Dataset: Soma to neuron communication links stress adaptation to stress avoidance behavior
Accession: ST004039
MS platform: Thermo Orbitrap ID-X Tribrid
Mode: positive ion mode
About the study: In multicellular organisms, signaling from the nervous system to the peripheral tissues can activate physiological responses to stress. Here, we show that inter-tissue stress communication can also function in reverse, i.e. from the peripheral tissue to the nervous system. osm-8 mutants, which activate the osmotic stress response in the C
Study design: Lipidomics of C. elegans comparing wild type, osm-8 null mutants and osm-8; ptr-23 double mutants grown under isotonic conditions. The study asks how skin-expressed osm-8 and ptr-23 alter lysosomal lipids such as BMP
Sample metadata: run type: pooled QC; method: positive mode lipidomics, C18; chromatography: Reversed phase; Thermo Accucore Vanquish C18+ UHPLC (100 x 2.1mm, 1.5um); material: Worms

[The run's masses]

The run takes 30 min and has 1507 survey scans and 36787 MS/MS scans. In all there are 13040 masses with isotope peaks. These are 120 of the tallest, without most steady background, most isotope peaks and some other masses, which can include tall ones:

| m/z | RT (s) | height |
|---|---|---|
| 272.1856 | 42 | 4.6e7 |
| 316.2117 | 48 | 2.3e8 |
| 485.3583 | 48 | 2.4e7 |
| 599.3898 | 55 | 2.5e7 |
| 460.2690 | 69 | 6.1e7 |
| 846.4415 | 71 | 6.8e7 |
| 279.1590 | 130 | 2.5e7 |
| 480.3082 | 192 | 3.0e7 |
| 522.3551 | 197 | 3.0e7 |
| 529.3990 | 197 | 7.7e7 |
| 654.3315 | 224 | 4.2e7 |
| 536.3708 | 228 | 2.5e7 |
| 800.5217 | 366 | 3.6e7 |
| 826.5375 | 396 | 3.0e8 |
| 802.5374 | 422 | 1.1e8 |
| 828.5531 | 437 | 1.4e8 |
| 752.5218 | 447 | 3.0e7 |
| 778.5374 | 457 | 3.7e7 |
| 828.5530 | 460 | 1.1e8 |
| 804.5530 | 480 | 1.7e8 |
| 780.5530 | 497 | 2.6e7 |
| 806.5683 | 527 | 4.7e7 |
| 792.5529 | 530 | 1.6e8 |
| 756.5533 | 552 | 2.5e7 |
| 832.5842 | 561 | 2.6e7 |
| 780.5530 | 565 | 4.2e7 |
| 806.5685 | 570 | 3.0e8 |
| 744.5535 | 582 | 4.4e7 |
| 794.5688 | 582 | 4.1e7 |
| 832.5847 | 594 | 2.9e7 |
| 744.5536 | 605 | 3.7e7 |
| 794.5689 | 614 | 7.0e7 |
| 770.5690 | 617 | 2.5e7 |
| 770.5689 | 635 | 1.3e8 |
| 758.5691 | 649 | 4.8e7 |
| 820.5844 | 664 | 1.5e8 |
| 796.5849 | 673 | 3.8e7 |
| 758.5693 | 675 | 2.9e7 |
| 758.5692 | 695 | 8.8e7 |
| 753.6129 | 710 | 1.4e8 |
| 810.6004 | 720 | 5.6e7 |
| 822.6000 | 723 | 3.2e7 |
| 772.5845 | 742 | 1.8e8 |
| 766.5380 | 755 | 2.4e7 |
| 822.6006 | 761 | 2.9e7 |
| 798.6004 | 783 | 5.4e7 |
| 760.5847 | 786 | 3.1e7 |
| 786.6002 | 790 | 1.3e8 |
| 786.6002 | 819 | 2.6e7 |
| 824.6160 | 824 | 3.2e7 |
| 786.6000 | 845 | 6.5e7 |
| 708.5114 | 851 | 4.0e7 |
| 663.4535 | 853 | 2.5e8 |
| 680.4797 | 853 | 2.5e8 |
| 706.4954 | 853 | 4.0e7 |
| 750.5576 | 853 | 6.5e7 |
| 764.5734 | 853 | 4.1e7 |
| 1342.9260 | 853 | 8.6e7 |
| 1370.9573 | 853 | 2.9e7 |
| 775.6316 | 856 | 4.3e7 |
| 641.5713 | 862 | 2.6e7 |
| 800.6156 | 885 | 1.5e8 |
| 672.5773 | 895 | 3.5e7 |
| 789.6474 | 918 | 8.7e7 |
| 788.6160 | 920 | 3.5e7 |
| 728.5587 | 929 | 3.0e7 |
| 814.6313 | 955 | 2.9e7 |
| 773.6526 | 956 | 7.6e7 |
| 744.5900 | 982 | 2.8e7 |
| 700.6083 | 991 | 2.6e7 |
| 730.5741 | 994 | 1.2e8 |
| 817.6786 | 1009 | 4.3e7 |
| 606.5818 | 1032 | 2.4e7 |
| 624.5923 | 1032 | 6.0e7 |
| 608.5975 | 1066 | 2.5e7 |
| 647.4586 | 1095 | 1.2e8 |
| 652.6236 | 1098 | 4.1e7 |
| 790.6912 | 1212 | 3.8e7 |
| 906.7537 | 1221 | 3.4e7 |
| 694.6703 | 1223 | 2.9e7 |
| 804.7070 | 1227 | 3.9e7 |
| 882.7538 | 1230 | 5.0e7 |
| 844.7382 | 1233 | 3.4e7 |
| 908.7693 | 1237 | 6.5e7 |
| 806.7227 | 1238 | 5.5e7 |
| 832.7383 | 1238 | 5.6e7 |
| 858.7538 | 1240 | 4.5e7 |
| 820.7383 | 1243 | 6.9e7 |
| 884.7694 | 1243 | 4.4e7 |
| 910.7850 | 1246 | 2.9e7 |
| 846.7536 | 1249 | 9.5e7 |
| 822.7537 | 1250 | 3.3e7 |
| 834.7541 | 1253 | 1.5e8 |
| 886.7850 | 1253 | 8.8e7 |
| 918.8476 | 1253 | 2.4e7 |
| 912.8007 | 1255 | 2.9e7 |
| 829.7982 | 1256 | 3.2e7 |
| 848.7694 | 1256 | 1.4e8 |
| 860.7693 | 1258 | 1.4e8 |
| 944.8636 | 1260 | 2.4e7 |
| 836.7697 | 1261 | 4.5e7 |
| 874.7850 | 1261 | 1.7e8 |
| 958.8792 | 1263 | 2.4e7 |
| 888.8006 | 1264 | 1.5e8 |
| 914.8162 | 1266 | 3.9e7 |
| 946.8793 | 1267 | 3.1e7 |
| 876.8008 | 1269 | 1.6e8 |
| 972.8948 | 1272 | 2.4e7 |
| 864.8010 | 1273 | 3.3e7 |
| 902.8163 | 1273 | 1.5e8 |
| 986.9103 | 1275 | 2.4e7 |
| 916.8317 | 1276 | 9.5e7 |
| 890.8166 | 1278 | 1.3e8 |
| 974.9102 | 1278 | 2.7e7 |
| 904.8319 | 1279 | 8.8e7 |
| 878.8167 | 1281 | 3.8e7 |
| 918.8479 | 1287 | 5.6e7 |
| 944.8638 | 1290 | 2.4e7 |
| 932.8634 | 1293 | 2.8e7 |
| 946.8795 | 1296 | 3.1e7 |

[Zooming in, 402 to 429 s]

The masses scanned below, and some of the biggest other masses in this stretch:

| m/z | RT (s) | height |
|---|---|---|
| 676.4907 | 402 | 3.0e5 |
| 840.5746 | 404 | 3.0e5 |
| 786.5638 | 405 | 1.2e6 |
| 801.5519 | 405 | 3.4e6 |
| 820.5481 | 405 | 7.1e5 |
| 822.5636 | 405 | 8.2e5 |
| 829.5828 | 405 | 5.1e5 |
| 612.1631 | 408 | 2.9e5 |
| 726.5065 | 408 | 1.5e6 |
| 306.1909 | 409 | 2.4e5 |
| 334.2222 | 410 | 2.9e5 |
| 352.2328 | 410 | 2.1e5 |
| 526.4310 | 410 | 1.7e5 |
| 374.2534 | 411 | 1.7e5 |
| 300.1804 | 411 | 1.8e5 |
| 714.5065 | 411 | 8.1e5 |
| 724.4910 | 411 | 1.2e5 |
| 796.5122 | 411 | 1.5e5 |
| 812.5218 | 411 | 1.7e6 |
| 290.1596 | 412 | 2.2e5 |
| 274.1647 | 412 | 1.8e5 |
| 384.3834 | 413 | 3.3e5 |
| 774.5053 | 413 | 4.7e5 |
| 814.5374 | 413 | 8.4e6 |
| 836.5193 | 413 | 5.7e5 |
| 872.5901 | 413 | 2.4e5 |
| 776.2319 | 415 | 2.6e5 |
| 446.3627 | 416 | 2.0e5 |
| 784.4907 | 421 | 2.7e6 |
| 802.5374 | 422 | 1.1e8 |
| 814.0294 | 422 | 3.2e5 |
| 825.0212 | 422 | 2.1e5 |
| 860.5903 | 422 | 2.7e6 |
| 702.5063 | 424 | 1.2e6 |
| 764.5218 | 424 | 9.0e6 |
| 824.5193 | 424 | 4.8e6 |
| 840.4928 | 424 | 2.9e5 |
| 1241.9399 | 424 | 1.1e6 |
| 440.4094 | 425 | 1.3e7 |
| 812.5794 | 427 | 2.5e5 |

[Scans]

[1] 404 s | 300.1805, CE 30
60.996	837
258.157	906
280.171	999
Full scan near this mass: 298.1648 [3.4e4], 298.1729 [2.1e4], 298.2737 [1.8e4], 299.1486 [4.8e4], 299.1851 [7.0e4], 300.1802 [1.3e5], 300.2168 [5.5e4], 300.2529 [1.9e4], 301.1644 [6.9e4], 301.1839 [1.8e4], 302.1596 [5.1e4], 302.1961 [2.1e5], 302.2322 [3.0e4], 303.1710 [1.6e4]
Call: Ion formula probably C15H26NO5+. A better scan would help confirm this. Some main peaks are unassigned, so the spectrum may be mixed.

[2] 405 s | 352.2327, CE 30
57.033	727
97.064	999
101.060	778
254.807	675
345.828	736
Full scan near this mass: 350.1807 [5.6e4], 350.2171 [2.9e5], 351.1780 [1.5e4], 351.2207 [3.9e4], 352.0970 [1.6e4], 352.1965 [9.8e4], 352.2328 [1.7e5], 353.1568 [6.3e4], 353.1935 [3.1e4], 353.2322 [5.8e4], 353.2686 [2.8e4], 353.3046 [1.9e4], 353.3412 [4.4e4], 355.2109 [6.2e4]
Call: The ion is C16H34NO7+. This ion alone may not settle the call. Confidence 0.92.
Peak assignments:
- 57.033 = C3H5O+
- 97.064 = C6H9O+
- 101.060 = C5H9O2+

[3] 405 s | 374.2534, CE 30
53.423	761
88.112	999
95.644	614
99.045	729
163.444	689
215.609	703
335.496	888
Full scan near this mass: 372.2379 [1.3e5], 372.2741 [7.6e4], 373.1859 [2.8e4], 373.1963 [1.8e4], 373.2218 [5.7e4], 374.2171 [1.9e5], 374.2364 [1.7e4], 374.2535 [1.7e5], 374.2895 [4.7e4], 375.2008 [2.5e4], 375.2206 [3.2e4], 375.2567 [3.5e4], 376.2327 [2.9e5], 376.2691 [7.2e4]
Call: Ion formula probably C19H36NO6+. Some main peaks are unassigned, so the spectrum may be mixed. The spectrum may be mixed.

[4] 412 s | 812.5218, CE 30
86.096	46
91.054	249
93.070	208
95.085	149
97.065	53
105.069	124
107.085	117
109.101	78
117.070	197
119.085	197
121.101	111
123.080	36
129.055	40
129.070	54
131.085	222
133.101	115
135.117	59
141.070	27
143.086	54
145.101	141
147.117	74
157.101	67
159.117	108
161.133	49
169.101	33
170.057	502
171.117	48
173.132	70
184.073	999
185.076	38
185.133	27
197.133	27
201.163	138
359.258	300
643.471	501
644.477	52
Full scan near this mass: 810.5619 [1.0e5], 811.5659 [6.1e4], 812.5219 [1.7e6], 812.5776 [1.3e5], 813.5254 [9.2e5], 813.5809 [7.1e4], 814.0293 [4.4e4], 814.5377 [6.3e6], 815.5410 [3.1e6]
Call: The ion is C47H75NO8P+. Confidence 1.00.
Peak assignments:
- 86.096 = C5H12N+
- 91.054 = C7H7+
- 93.070 = C7H9+
- 95.085 = C7H11+
- 97.065 = C6H9O+
- 105.069 = C8H9+
- 107.085 = C8H11+
- 109.101 = C8H13+
- 117.070 = C9H9+
- 119.085 = C9H11+
- 121.101 = C9H13+
- 129.070 = C10H9+
- 131.085 = C10H11+
- 133.101 = C10H13+
- 135.117 = C10H15+
- 143.086 = C11H11+
- 145.101 = C11H13+
- 147.117 = C11H15+
- 157.101 = C12H13+
- 159.117 = C12H15+
- 161.133 = C12H17+
- 170.057 = C4H13NO4P+
- 171.117 = C13H15+
- 173.132 = C13H17+
- 184.073 = C5H15NO4P+
- 201.163 = C15H21+
- 359.258 = C23H35O3+
- 643.471 = C43H63O4+

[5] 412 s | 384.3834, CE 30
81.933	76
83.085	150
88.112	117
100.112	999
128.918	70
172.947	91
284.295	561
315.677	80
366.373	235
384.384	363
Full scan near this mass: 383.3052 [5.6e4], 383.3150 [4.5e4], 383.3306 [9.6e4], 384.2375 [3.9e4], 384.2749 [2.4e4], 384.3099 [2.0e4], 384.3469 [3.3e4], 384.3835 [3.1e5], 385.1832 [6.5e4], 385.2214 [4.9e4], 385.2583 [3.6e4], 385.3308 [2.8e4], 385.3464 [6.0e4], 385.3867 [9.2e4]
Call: Ion C24H50NO2+, likely [M+H]+ of C24H49NO2; structure open. Confidence 0.86.
Peak assignments:
- 83.085 = C6H11+
- 88.112 = C5H14N+
- 100.112 = C6H14N+
- 284.295 = C18H38NO+
- 366.373 = C24H48NO+
- 384.384 = C24H50NO2+ (precursor)

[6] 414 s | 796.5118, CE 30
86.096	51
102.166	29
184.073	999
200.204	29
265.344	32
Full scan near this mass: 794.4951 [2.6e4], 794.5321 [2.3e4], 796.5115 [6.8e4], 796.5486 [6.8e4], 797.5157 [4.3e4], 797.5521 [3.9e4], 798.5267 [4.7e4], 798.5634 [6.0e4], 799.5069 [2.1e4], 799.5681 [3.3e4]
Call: Likely the lipid PS 37:5 (C43H74NO10P, [M+H]+). Confidence 0.72. The spectrum may be mixed.
Peak assignments:
- 86.096 = C5H12N+
- 184.073 = C5H15NO4P+

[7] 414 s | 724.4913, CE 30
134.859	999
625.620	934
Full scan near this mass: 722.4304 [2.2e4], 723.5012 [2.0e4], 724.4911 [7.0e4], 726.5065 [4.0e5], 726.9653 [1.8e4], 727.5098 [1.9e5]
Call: Ion formula probably C40H71NO8P+. A better scan would help confirm this. Some main peaks are unassigned, so the spectrum may be mixed.

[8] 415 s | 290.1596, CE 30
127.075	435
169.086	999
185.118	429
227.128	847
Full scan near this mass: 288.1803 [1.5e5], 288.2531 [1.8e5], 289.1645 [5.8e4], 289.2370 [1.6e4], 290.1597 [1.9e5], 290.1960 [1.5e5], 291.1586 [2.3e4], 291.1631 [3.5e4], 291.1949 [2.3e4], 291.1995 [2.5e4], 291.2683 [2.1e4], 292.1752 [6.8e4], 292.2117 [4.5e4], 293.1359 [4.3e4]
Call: Ion C13H24NO6+, likely [M+NH4]+ of C13H20O6; structure open. Confidence 0.93.
Peak assignments:
- 127.075 = C7H11O2+
- 169.086 = C9H13O3+
- 185.118 = C10H17O3+
- 227.128 = C12H19O4+

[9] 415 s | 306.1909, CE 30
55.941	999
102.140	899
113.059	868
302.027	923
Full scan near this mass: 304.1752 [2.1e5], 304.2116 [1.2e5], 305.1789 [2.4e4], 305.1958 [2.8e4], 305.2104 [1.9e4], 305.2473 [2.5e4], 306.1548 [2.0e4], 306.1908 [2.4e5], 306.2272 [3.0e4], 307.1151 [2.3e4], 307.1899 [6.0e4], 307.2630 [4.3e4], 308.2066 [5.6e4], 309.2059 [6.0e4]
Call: The ion is C14H28NO6+. A better scan would help confirm this. Some main peaks are unassigned, so the spectrum may be mixed.

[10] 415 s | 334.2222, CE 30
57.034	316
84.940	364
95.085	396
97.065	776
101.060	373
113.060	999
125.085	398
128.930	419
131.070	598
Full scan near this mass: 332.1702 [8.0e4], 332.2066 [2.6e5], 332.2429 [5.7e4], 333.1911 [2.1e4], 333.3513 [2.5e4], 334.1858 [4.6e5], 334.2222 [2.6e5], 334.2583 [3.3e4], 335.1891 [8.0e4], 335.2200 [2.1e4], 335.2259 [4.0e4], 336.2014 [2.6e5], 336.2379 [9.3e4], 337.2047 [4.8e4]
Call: The ion is C16H32NO6+. Confidence 0.95.
Peak assignments:
- 57.034 = C3H5O+
- 95.085 = C7H11+
- 97.065 = C6H9O+
- 101.060 = C5H9O2+
- 113.060 = C6H9O2+
- 131.070 = C6H11O3+

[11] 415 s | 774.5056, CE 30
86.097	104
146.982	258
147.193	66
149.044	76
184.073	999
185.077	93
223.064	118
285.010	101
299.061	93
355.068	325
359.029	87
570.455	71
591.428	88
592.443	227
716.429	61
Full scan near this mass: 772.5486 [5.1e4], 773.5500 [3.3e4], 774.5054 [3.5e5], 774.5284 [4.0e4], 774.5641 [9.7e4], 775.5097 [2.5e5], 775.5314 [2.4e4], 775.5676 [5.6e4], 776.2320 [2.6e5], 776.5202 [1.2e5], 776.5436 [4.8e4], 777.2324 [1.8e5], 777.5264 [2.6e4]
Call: The ion is C42H74NNaO8P+. Confidence 0.96. Class: Glycerophospholipids. A better scan would help confirm this.
Peak assignments:
- 86.097 = C5H12N+
- 146.982 = C2H5NaO4P+
- 149.044 = C5H9O5+

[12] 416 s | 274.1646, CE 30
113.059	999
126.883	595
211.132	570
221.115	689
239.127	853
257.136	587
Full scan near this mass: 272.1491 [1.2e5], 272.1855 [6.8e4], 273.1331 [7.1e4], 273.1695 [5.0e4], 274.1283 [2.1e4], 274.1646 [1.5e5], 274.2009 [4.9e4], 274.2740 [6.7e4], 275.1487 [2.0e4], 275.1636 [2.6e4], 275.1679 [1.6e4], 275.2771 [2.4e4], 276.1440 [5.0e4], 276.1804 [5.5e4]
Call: Ion C13H24NO5+, likely [M+NH4]+ of C13H20O5; structure open. Confidence 0.93.
Peak assignments:
- 113.059 = C6H9O2+
- 211.132 = C12H19O3+
- 239.127 = C13H19O4+

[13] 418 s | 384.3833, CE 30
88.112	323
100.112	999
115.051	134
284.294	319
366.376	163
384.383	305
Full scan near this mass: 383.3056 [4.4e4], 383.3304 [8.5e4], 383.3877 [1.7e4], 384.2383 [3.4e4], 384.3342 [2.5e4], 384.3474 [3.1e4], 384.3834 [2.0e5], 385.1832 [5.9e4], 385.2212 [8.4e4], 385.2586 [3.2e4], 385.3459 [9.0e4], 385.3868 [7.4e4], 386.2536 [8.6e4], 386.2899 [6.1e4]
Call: Ion C24H50NO2+, likely [M+H]+ of C24H49NO2; structure open. Confidence 0.88.
Peak assignments:
- 88.112 = C5H14N+
- 100.112 = C6H14N+
- 284.294 = C18H38NO+
- 384.383 = C24H50NO2+ (precursor)

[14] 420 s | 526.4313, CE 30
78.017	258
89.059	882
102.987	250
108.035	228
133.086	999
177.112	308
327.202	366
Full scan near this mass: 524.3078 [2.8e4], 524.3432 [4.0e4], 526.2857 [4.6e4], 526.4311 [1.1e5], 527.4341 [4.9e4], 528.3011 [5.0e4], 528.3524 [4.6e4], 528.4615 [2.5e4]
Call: Ion C27H60NO8+, likely [M+NH4]+ of C27H56O8; structure open. Confidence 0.95.
Candidates for C27H56O8 [M+NH4]+, with the chance of each:
- CCCCCCCCCCCCCOCCOCCOCCOCCOCCOCCOCCO 19%
- CCCCCCCCCCCC(C)OCCOCCOCCOCCOCCOCCOCCO (in silico) 10%
- other 71%

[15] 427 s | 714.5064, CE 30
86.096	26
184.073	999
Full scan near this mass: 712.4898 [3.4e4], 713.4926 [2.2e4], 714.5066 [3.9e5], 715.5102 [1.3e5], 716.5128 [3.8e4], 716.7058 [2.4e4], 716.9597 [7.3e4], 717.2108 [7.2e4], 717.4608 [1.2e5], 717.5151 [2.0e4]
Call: Ion formula probably C39H73NO8P+. Confidence 0.85.
Peak assignments:
- 184.073 = C5H15NO4P+

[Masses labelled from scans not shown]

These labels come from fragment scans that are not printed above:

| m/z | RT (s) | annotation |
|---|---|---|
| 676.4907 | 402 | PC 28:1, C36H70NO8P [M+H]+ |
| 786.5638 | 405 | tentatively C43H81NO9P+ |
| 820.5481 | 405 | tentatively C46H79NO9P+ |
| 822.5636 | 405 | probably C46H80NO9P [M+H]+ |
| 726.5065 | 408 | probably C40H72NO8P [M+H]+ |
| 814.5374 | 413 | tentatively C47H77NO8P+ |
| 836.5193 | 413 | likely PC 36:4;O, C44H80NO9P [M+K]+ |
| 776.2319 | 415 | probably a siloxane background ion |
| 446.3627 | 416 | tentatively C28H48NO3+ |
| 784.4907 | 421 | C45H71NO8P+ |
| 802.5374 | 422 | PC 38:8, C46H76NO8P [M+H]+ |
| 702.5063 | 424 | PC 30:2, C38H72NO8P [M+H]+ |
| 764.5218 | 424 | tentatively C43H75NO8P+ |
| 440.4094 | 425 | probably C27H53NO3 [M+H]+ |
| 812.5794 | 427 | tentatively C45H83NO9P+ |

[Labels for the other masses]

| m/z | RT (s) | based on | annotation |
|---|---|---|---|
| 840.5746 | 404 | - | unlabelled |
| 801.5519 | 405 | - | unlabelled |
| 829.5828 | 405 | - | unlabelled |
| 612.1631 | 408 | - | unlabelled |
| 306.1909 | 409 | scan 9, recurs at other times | probably C14H28NO6+ (the spectrum may be mixed) (perhaps background, or a peak's tail) |
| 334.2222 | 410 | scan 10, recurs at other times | C16H32NO6+ (perhaps background, or a peak's tail) |
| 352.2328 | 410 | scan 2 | probably C16H34NO7+ |
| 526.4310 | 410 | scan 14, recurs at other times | probably C27H56O8 [M+NH4]+ (perhaps background, or a peak's tail) |
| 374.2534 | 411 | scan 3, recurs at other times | tentatively C19H36NO6+ (the spectrum may be mixed) (perhaps background, or a peak's tail) |
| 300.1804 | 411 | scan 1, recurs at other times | tentatively C15H26NO5+ (the spectrum may be mixed) (perhaps background, or a peak's tail) |
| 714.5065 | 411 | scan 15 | tentatively C39H73NO8P+ |
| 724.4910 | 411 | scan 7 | tentatively C40H71NO8P+ (the spectrum may be mixed) |
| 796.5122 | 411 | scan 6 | likely PS 37:5, C43H74NO10P [M+H]+ (the spectrum may be mixed) |
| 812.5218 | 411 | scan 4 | C47H75NO8P+ |
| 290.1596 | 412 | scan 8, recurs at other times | probably C13H20O6 [M+NH4]+ (perhaps background, or a peak's tail) |
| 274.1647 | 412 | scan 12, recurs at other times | probably C13H20O5 [M+NH4]+ (perhaps background, or a peak's tail) |
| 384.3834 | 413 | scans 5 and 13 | probably C24H49NO2 [M+H]+ |
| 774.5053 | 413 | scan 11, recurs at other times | probably C42H74NNaO8P+ (perhaps background, or a peak's tail) |
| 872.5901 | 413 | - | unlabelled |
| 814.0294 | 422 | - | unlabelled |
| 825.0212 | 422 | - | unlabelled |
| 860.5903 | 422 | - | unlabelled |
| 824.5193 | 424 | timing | probably [M+Na]+ of the molecule that gives 802.5374 (PC 38:8) |
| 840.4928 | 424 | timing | probably [M+K]+ of the molecule that gives 802.5374 (PC 38:8) |
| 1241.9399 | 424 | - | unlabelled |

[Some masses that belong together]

- At 422 s, 3 masses probably come from one molecule, PC 38:8 (C46H76NO8P): 802.5374 [M+H]+, 824.5193 [M+Na]+ and 840.4928 [M+K]+.